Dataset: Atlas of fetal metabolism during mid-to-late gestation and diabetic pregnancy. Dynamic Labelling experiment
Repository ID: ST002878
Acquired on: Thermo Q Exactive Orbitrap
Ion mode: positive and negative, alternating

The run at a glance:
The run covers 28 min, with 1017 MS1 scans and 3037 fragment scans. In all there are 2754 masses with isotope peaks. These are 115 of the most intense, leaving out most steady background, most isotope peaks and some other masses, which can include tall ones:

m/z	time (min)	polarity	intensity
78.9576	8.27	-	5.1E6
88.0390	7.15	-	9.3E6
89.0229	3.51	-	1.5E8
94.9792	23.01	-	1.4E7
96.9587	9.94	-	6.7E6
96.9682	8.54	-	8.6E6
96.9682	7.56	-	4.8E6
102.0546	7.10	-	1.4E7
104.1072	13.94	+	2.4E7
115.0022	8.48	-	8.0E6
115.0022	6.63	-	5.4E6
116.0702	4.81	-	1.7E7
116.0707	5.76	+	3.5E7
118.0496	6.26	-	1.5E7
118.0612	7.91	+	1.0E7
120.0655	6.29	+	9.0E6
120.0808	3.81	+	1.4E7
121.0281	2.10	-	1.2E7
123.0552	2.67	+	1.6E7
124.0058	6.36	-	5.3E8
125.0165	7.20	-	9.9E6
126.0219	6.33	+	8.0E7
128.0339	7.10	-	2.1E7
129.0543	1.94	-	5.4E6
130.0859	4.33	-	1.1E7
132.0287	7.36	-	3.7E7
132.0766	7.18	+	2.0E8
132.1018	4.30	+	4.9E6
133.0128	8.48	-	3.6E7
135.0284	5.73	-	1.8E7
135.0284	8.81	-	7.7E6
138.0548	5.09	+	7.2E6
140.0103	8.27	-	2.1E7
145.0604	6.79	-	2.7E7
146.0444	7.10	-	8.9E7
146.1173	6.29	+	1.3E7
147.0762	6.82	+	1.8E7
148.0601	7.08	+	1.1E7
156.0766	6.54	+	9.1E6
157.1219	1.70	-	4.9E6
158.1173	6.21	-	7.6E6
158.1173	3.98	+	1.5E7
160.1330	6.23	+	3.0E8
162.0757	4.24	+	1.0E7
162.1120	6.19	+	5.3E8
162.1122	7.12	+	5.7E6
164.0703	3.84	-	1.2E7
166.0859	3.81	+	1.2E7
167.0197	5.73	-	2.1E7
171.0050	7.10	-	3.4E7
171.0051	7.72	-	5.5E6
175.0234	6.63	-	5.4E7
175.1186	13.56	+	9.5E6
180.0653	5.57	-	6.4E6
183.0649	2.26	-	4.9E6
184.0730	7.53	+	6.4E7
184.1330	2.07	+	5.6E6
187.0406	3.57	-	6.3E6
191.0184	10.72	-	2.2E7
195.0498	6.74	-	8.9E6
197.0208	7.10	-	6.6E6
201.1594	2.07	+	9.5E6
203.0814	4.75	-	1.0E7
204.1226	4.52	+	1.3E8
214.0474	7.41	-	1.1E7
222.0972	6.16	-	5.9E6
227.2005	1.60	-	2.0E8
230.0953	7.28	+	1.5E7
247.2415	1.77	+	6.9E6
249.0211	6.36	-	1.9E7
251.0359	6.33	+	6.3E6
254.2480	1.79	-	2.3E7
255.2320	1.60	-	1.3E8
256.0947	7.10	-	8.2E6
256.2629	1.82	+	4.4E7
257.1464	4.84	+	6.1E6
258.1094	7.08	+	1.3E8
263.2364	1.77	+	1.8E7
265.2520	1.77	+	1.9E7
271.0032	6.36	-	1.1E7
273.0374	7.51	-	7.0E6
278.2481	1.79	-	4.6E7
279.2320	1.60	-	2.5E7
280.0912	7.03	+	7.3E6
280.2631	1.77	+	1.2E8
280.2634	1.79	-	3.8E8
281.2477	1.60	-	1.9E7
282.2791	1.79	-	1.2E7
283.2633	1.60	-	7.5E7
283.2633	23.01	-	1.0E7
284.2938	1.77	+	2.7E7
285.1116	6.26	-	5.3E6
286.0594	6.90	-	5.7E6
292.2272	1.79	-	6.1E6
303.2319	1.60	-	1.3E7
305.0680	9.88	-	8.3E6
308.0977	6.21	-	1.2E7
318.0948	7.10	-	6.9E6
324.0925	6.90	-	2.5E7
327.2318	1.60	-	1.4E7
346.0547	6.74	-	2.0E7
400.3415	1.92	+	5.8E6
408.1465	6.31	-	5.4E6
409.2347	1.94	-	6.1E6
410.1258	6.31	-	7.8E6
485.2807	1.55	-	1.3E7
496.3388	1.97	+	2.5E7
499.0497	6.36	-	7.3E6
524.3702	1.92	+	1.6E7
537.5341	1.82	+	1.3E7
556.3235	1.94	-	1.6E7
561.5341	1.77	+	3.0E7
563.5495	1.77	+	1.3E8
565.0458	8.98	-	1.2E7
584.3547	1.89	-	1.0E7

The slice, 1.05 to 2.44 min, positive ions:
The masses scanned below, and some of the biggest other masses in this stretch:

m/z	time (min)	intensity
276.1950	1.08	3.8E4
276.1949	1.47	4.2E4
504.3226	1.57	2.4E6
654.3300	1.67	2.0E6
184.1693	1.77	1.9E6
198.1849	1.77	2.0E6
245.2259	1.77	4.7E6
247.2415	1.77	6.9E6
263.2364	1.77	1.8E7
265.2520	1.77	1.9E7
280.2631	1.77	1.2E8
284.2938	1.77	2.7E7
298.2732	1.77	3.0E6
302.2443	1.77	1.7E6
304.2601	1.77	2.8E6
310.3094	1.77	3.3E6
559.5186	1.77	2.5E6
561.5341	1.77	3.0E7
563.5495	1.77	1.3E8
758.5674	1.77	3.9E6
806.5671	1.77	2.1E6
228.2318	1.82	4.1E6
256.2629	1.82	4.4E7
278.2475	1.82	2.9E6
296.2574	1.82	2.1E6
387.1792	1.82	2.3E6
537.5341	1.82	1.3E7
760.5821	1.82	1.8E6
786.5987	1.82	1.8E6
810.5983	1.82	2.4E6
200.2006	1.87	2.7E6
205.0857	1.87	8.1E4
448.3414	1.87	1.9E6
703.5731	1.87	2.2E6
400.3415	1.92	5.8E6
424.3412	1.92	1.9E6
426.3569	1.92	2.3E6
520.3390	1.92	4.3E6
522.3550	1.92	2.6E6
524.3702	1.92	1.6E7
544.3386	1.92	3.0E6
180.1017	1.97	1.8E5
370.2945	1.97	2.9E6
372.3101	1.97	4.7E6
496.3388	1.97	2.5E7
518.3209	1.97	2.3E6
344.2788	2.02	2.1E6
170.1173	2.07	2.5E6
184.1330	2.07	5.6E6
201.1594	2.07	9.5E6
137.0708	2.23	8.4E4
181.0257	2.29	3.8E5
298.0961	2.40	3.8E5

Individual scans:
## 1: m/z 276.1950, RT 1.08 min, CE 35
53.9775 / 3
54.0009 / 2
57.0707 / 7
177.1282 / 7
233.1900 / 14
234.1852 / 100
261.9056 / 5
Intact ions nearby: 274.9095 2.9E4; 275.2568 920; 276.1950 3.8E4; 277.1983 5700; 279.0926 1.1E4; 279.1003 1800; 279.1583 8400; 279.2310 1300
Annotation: Composition C17H26NO2+; not identified further. (p = 0.99).
Assigned peaks:
  234.1852 C15H24NO+
  233.1900 C16H25O+
  177.1282 C12H17O+
  57.0707 C4H9+

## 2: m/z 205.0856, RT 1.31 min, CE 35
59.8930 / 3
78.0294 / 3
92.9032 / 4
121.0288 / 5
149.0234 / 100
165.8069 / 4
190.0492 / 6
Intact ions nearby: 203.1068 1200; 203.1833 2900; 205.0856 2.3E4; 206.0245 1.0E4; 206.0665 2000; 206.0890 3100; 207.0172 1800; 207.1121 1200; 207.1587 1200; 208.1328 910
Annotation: Composition C12H13O3+; not identified further. (p = 1.00).
Chance of each structure for C12H14O4 [M+H-H2O]+:
  0.17 Diethyl phthalate, CCOC(=O)c1ccccc1C(=O)OCC
  0.03 Monobutyl phthalate, CCCCOC(=O)c1ccccc1C(=O)O
  0.80 none of these
Assigned peaks:
  149.0234 C8H5O3+
  121.0288 C7H5O2+

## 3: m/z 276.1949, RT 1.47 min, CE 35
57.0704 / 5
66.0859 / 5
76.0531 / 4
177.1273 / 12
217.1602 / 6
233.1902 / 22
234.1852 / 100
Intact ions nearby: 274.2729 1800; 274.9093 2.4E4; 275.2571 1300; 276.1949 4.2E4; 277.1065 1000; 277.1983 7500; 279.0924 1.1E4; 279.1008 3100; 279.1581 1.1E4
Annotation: Composition C17H26NO2+; not identified further. (p = 0.99).
Assigned peaks:
  234.1852 C15H24NO+
  233.1902 C16H25O+
  177.1273 C12H17O+
  57.0704 C4H9+

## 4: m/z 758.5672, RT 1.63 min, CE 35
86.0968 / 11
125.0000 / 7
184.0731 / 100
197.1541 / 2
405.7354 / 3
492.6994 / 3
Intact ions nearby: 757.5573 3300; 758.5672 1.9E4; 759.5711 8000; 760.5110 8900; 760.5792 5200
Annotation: Lipid: PC 34:2 (C42H80NO8P, [M+H]+). Only the total of carbons and double bonds is known.
Assigned peaks:
  184.0731 C5H15NO4P+
  125.0000 C2H6O4P+
  86.0968 C5H12N+

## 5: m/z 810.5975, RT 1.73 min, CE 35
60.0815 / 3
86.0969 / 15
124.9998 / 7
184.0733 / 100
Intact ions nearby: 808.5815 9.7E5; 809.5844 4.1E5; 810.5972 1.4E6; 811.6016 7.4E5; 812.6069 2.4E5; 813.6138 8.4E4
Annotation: Lipid: PC 38:4 (C46H84NO8P, [M+H]+).
Assigned peaks:
  184.0733 C5H15NO4P+
  124.9998 C2H6O4P+
  86.0969 C5H12N+

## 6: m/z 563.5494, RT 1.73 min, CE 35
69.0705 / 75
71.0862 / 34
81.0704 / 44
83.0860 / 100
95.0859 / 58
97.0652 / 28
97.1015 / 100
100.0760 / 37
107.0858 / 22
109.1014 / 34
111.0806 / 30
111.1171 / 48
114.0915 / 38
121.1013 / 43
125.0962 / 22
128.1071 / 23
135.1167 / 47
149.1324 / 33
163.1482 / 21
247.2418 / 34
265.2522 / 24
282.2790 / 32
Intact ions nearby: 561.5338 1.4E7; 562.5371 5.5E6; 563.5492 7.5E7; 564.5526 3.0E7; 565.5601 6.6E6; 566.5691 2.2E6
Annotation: Composition C36H71N2O2+; not identified further. (p = 1.00). Likely class: Fatty Acyls.
Assigned peaks:
  282.2790 C18H36NO+
  265.2522 C18H33O+
  247.2418 C18H31+
  163.1482 C12H19+
  149.1324 C11H17+
  135.1167 C10H15+
  128.1071 C7H14NO+
  125.0962 C8H13O+
  121.1013 C9H13+
  114.0915 C6H12NO+
  111.1171 C8H15+
  111.0806 C7H11O+
  109.1014 C8H13+
  107.0858 C8H11+
  100.0760 C5H10NO+
  97.1015 C7H13+
  97.0652 C6H9O+
  95.0859 C7H11+
  83.0860 C6H11+
  81.0704 C6H9+
  71.0862 C5H11+
  69.0705 C5H9+

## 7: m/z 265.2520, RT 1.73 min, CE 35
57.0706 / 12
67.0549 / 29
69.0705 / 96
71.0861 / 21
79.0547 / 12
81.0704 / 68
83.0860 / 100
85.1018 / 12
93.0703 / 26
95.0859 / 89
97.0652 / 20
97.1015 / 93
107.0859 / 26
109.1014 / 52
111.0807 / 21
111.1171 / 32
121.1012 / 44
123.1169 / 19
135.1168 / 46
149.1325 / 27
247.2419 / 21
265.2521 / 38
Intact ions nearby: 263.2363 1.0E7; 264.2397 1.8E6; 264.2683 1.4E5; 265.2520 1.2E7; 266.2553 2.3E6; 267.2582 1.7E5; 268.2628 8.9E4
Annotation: Comes out with scan 6, whose fragments include this mass, so it may be a piece formed before the scan. Going by this scan only: Composition C18H33O+; not identified further. (p = 1.00). Likely class: Fatty Acyls.
Assigned peaks:
  265.2521 C18H33O+ precursor
  247.2419 C18H31+
  149.1325 C11H17+
  135.1168 C10H15+
  123.1169 C9H15+
  121.1012 C9H13+
  111.1171 C8H15+
  111.0807 C7H11O+
  109.1014 C8H13+
  107.0859 C8H11+
  97.1015 C7H13+
  97.0652 C6H9O+
  95.0859 C7H11+
  93.0703 C7H9+
  85.1018 C6H13+
  83.0860 C6H11+
  81.0704 C6H9+
  79.0547 C6H7+
  71.0861 C5H11+
  69.0705 C5H9+
  67.0549 C5H7+
  57.0706 C4H9+

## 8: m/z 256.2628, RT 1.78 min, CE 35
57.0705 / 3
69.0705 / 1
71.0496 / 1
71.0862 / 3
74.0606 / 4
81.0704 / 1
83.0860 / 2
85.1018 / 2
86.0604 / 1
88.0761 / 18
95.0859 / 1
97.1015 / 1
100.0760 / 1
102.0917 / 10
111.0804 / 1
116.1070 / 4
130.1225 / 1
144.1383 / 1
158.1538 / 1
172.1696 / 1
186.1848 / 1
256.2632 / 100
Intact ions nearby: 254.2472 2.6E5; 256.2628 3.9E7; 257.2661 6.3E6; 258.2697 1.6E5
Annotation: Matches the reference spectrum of Palmitamide. Formula C16H33NO, ion [M+H]+, structure CCCCCCCCCCCCCCCC(N)=O. Chain isomers are possible. Compound class: Lipids and lipid-like molecules > Fatty Acyls.
Assigned peaks:
  256.2632 C16H34NO+ precursor
  186.1848 C11H24NO+
  172.1696 C10H22NO+
  158.1538 C9H20NO+
  144.1383 C8H18NO+
  130.1225 C7H16NO+
  116.1070 C6H14NO+
  102.0917 C5H12NO+
  100.0760 C5H10NO+
  97.1015 C7H13+
  88.0761 C4H10NO+
  86.0604 C4H8NO+
  85.1018 C6H13+
  83.0860 C6H11+
  81.0704 C6H9+
  74.0606 C3H8NO+
  71.0862 C5H11+
  71.0496 C4H7O+
  69.0705 C5H9+
  57.0705 C4H9+

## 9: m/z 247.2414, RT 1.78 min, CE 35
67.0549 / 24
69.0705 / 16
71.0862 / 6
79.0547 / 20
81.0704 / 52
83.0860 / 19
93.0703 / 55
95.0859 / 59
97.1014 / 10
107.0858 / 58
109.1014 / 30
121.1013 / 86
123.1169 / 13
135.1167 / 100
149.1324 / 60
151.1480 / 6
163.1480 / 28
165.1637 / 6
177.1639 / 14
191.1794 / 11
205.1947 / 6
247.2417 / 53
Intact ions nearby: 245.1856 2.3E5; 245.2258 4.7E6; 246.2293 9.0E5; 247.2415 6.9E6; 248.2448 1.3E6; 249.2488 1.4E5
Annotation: Appears at about the same time as scan 6, whose fragments include this mass, so it may be a piece broken off in the ion source. Going by this scan only: Composition C18H31+; not identified further. (p = 1.00).
Assigned peaks:
  247.2417 C18H31+ precursor
  205.1947 C15H25+
  191.1794 C14H23+
  177.1639 C13H21+
  165.1637 C12H21+
  163.1480 C12H19+
  151.1480 C11H19+
  149.1324 C11H17+
  135.1167 C10H15+
  123.1169 C9H15+
  121.1013 C9H13+
  109.1014 C8H13+
  107.0858 C8H11+
  97.1014 C7H13+
  95.0859 C7H11+
  93.0703 C7H9+
  83.0860 C6H11+
  81.0704 C6H9+
  79.0547 C6H7+
  71.0862 C5H11+
  69.0705 C5H9+
  67.0549 C5H7+

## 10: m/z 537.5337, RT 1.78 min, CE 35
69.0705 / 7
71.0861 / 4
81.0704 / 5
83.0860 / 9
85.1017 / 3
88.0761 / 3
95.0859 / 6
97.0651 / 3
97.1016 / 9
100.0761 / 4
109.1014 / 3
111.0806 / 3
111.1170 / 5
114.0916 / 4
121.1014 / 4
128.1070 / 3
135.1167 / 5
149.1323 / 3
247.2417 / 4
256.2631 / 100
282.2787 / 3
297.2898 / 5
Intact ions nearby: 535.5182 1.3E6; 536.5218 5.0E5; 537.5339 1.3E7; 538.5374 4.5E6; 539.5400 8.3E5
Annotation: Composition C34H69N2O2+; not identified further. (p = 0.90). Likely class: Fatty Acyls.
Assigned peaks:
  297.2898 C18H37N2O+
  256.2631 C16H34NO+
  135.1167 C10H15+
  121.1014 C9H13+
  114.0916 C6H12NO+
  111.1170 C8H15+
  100.0761 C5H10NO+
  97.1016 C7H13+
  95.0859 C7H11+
  83.0860 C6H11+
  81.0704 C6H9+
  69.0705 C5H9+

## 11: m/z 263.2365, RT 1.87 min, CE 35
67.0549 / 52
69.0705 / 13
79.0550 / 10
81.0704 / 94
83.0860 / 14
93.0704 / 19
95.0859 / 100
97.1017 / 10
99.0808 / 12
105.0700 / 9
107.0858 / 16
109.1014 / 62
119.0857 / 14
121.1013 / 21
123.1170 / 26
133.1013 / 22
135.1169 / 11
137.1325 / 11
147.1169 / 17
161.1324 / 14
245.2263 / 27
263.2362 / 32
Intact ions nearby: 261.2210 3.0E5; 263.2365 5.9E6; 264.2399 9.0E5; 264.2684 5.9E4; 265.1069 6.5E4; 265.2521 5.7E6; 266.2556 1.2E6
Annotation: Composition C18H31O+; not identified further. (p = 1.00). Likely class: Fatty Acyls.
Assigned peaks:
  263.2362 C18H31O+ precursor
  245.2263 C18H29+
  161.1324 C12H17+
  147.1169 C11H15+
  137.1325 C10H17+
  135.1169 C10H15+
  133.1013 C10H13+
  123.1170 C9H15+
  121.1013 C9H13+
  119.0857 C9H11+
  109.1014 C8H13+
  107.0858 C8H11+
  105.0700 C8H9+
  99.0808 C6H11O+
  97.1017 C7H13+
  95.0859 C7H11+
  93.0704 C7H9+
  83.0860 C6H11+
  81.0704 C6H9+
  79.0550 C6H7+
  69.0705 C5H9+
  67.0549 C5H7+

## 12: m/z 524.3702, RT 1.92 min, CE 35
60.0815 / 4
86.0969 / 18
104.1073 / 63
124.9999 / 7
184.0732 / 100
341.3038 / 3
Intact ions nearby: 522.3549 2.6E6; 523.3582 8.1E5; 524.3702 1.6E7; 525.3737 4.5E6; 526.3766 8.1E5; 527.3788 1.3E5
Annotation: Level 3: LPC 18:0 | C26H54NO7P | [M+H]+.
Assigned peaks:
  184.0732 C5H15NO4P+
  124.9999 C2H6O4P+
  104.1073 C5H14NO+
  86.0969 C5H12N+
  60.0815 C3H10N+

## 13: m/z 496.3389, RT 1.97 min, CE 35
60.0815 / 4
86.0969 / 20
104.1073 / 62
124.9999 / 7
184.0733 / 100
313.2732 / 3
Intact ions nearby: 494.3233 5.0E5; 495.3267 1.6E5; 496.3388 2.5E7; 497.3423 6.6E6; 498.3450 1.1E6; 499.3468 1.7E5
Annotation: Lipid: LPC 16:0 (C24H50NO7P, [M+H]+). Branching and the place of the chain on the backbone are not determined.
Assigned peaks:
  184.0733 C5H15NO4P+
  124.9999 C2H6O4P+
  104.1073 C5H14NO+
  86.0969 C5H12N+

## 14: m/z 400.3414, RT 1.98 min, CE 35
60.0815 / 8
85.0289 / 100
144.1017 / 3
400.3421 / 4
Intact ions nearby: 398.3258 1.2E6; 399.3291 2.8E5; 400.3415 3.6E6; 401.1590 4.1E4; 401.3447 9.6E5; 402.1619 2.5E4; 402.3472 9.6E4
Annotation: Composition C23H46NO4+; not identified further. (p = 1.00). Likely class: Fatty Acyls.
Assigned peaks:
  400.3421 C23H46NO4+ precursor
  85.0289 C4H5O2+
  60.0815 C3H10N+

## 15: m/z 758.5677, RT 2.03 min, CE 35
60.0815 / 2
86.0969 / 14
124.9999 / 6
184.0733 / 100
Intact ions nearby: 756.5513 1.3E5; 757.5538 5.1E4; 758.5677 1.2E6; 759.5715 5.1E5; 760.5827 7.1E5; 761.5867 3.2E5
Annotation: PC 34:2, C42H80NO8P, [M+H]+; phosphatidylcholine by its class-specific fragments.
Assigned peaks:
  184.0733 C5H15NO4P+
  124.9999 C2H6O4P+
  86.0969 C5H12N+

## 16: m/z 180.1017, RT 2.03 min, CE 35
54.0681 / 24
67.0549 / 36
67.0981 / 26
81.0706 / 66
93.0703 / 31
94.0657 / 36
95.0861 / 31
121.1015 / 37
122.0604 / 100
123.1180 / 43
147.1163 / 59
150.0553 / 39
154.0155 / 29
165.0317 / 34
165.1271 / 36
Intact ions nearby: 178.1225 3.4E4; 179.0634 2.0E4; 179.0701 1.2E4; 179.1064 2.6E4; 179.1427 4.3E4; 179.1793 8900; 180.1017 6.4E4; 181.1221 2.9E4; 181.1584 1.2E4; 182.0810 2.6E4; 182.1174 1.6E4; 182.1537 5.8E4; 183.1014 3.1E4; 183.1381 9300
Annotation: Composition C10H14NO2+; not identified further. (p = 0.93).
Assigned peaks:
  150.0553 C8H8NO2+
  122.0604 C7H8NO+
  121.1015 C9H13+
  95.0861 C7H11+
  94.0657 C6H8N+
  93.0703 C7H9+
  81.0706 C6H9+
  67.0549 C5H7+

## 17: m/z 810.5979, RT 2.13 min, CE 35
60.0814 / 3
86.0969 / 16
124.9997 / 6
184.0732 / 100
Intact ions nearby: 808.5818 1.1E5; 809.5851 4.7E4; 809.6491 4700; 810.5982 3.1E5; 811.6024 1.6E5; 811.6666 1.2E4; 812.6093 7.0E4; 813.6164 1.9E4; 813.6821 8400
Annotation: PC 38:4, C46H84NO8P, [M+H]+; phosphatidylcholine by its class-specific fragments. Only the total of carbons and double bonds is known.
Assigned peaks:
  184.0732 C5H15NO4P+
  124.9997 C2H6O4P+
  86.0969 C5H12N+

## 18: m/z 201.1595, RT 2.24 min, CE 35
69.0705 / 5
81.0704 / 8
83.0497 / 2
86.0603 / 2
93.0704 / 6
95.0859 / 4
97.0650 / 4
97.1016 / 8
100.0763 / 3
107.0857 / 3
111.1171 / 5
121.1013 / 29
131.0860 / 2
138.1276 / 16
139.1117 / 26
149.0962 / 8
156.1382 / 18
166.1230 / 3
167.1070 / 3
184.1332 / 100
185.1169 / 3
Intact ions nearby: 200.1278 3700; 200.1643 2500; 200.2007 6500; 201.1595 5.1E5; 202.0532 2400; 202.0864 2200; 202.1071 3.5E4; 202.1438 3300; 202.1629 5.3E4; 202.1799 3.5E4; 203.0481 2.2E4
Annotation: Tentatively decanediamide, NC(=O)CCCCCCCCC(N)=O (C10H20N2O2, [M+H]+). (p = 0.63). Likely class: Fatty Acyls.
Chance of each structure for C10H20N2O2 [M+H]+:
  0.63 decanediamide, NC(=O)CCCCCCCCC(N)=O
  0.03 2-methylnonanediamide, CC(CCCCCCC(N)=O)C(N)=O
  0.34 none of these
Assigned peaks:
  184.1332 C10H18NO2+
  156.1382 C9H18NO+
  139.1117 C9H15O+
  138.1276 C9H16N+
  121.1013 C9H13+
  111.1171 C8H15+
  97.1016 C7H13+
  97.0650 C6H9O+
  95.0859 C7H11+
  93.0704 C7H9+
  81.0704 C6H9+
  69.0705 C5H9+

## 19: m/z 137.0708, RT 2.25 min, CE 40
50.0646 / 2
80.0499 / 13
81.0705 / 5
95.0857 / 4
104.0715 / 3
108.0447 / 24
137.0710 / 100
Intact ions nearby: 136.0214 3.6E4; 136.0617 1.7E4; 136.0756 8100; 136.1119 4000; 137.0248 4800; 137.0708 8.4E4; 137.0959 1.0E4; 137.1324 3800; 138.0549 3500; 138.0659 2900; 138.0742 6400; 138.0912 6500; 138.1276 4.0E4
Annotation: Composition C7H9N2O+; not identified further. (p = 0.99).
Assigned peaks:
  137.0710 C7H9N2O+ precursor
  108.0447 C6H6NO+
  81.0705 C6H9+
  80.0499 C5H6N+

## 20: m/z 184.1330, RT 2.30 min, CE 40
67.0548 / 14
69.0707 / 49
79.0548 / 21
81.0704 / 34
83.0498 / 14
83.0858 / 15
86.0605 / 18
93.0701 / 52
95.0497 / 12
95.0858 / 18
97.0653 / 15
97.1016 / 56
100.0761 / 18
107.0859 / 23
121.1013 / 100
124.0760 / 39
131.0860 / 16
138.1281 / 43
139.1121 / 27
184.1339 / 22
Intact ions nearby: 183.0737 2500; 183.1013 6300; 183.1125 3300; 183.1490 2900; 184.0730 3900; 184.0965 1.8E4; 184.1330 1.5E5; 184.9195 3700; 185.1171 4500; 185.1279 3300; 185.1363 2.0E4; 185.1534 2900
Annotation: Comes out with scan 18, and the two masses fit one molecule, C10H20N2O2, as [M+H]+ there and [M+H-NH3]+ here. So this ion is probably C10H18NO2+.
Assigned peaks:
  184.1339 C10H18NO2+ precursor
  139.1121 C9H15O+
  138.1281 C9H16N+
  131.0860 C10H11+
  124.0760 C7H10NO+
  121.1013 C9H13+
  107.0859 C8H11+
  100.0761 C5H10NO+
  97.1016 C7H13+
  97.0653 C6H9O+
  95.0858 C7H11+
  95.0497 C6H7O+
  93.0701 C7H9+
  86.0605 C4H8NO+
  83.0858 C6H11+
  83.0498 C5H7O+
  81.0704 C6H9+
  79.0548 C6H7+
  69.0707 C5H9+
  67.0548 C5H7+

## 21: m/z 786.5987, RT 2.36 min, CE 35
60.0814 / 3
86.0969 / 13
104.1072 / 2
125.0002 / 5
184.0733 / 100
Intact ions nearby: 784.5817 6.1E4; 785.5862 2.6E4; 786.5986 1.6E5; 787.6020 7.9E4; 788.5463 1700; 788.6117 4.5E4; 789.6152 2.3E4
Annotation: [M+H]+ of PC 36:2, C44H84NO8P (rule-based lipid annotation). Sum composition; the individual chains are not resolved.
Assigned peaks:
  184.0733 C5H15NO4P+
  125.0002 C2H6O4P+
  86.0969 C5H12N+

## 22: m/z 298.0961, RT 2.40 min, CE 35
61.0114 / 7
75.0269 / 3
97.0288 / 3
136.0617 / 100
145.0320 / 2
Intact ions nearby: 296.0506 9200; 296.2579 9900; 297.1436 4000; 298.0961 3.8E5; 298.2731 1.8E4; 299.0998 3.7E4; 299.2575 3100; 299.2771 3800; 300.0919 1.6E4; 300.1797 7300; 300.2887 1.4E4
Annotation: C11H15N5O3S, seen as [M+H]+. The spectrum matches 5'-methylthioadenosine, CSCC1OC(n2cnc3c(N)ncnc32)C(O)C1O (MSI level 2). No standard was run, so an isomer is possible. Compound class: Nucleosides, nucleotides, and analogues > 5-deoxyribonucleosides.
Assigned peaks:
  145.0320 C6H9O2S+
  136.0617 C5H6N5+ protonated adenine
  97.0288 C5H5O2+
  75.0269 C3H7S+
  61.0114 C2H5S+

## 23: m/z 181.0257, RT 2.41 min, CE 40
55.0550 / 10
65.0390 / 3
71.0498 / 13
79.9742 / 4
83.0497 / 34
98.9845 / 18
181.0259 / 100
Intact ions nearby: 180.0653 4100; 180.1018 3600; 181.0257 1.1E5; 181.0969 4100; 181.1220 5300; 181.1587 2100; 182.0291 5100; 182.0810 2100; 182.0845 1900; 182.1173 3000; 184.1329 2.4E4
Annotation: Composition C5H10O5P+; not identified further. (p = 0.96).
Assigned peaks:
  181.0259 C5H10O5P+ precursor
  98.9845 H4O4P+
  83.0497 C5H7O+
  71.0498 C4H7O+
  65.0390 C5H5+
  55.0550 C4H7+

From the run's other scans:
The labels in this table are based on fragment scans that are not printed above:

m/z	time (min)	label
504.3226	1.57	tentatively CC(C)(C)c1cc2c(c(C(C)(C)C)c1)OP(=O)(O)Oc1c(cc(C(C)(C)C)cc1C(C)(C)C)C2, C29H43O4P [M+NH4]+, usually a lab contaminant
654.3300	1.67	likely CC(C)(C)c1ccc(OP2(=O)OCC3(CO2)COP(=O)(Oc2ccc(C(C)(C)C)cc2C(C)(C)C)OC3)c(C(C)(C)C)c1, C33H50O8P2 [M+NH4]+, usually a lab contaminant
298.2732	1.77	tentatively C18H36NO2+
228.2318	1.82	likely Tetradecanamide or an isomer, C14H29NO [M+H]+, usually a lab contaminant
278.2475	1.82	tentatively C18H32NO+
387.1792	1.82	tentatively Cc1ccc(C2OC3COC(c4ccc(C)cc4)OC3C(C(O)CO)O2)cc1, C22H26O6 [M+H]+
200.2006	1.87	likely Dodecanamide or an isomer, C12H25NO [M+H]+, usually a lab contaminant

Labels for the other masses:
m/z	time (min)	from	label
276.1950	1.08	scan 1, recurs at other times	C17H26NO2+ (perhaps background, or a peak's tail)
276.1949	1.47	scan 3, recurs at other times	C17H26NO2+ (perhaps background, or a peak's tail)
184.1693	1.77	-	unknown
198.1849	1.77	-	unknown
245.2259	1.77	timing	probably [M+H-H2O]+ of the molecule that gives 263.2364 (C18H30O)
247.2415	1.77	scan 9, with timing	C18H31+, probably an in-source fragment of the molecule that gives 563.5495 (C36H71N2O2+)
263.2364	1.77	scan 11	C18H31O+, which with 280.2631 and 245.2259 fits [M+H]+ of C18H30O
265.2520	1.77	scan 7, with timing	C18H33O+, probably an in-source fragment of the molecule that gives 563.5495 (C36H71N2O2+)
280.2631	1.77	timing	probably [M+NH4]+ of the molecule that gives 263.2364 (C18H30O)
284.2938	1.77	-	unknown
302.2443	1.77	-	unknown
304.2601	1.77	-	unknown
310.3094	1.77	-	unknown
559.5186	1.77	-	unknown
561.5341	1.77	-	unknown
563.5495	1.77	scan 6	C36H71N2O2+
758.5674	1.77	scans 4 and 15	PC 34:2, C42H80NO8P [M+H]+
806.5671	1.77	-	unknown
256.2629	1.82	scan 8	putatively Palmitamide or an isomer, C16H33NO [M+H]+, usually a lab contaminant
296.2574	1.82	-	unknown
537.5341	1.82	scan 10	C34H69N2O2+
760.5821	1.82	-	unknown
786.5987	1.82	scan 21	PC 36:2, C44H84NO8P [M+H]+
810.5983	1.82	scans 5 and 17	PC 38:4, C46H84NO8P [M+H]+
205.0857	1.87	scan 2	C12H13O3+
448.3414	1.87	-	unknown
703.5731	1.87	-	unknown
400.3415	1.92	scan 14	C23H46NO4+
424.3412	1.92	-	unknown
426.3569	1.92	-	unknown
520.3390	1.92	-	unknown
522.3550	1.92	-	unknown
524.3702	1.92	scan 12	LPC 18:0, C26H54NO7P [M+H]+
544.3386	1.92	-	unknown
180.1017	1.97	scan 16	C10H14NO2+
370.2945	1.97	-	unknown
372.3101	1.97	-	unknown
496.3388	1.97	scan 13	LPC 16:0, C24H50NO7P [M+H]+
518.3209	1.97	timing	probably [M+Na]+ of the molecule that gives 496.3388 (LPC 16:0)
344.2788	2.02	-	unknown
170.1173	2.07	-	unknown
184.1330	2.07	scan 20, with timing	probably [M+H-NH3]+ of the molecule that gives 201.1594 (tentatively decanediamide)
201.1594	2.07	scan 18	tentatively decanediamide, C10H20N2O2 [M+H]+
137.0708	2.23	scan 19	C7H9N2O+
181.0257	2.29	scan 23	C5H10O5P+
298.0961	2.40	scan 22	putatively 5'-methylthioadenosine, C11H15N5O3S [M+H]+

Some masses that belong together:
- At 1.77 min, 3 masses probably come from one molecule, C18H30O: 263.2364 [M+H]+, 280.2631 [M+NH4]+ and 245.2259 [M+H-H2O]+.
- At 1.97 min, 2 masses probably come from one molecule, LPC 16:0 (C24H50NO7P): 496.3388 [M+H]+ and 518.3209 [M+Na]+.
- At 2.07 min, 2 masses probably come from one molecule, tentatively decanediamide (C10H20N2O2): 201.1594 [M+H]+ and 184.1330 [M+H-NH3]+.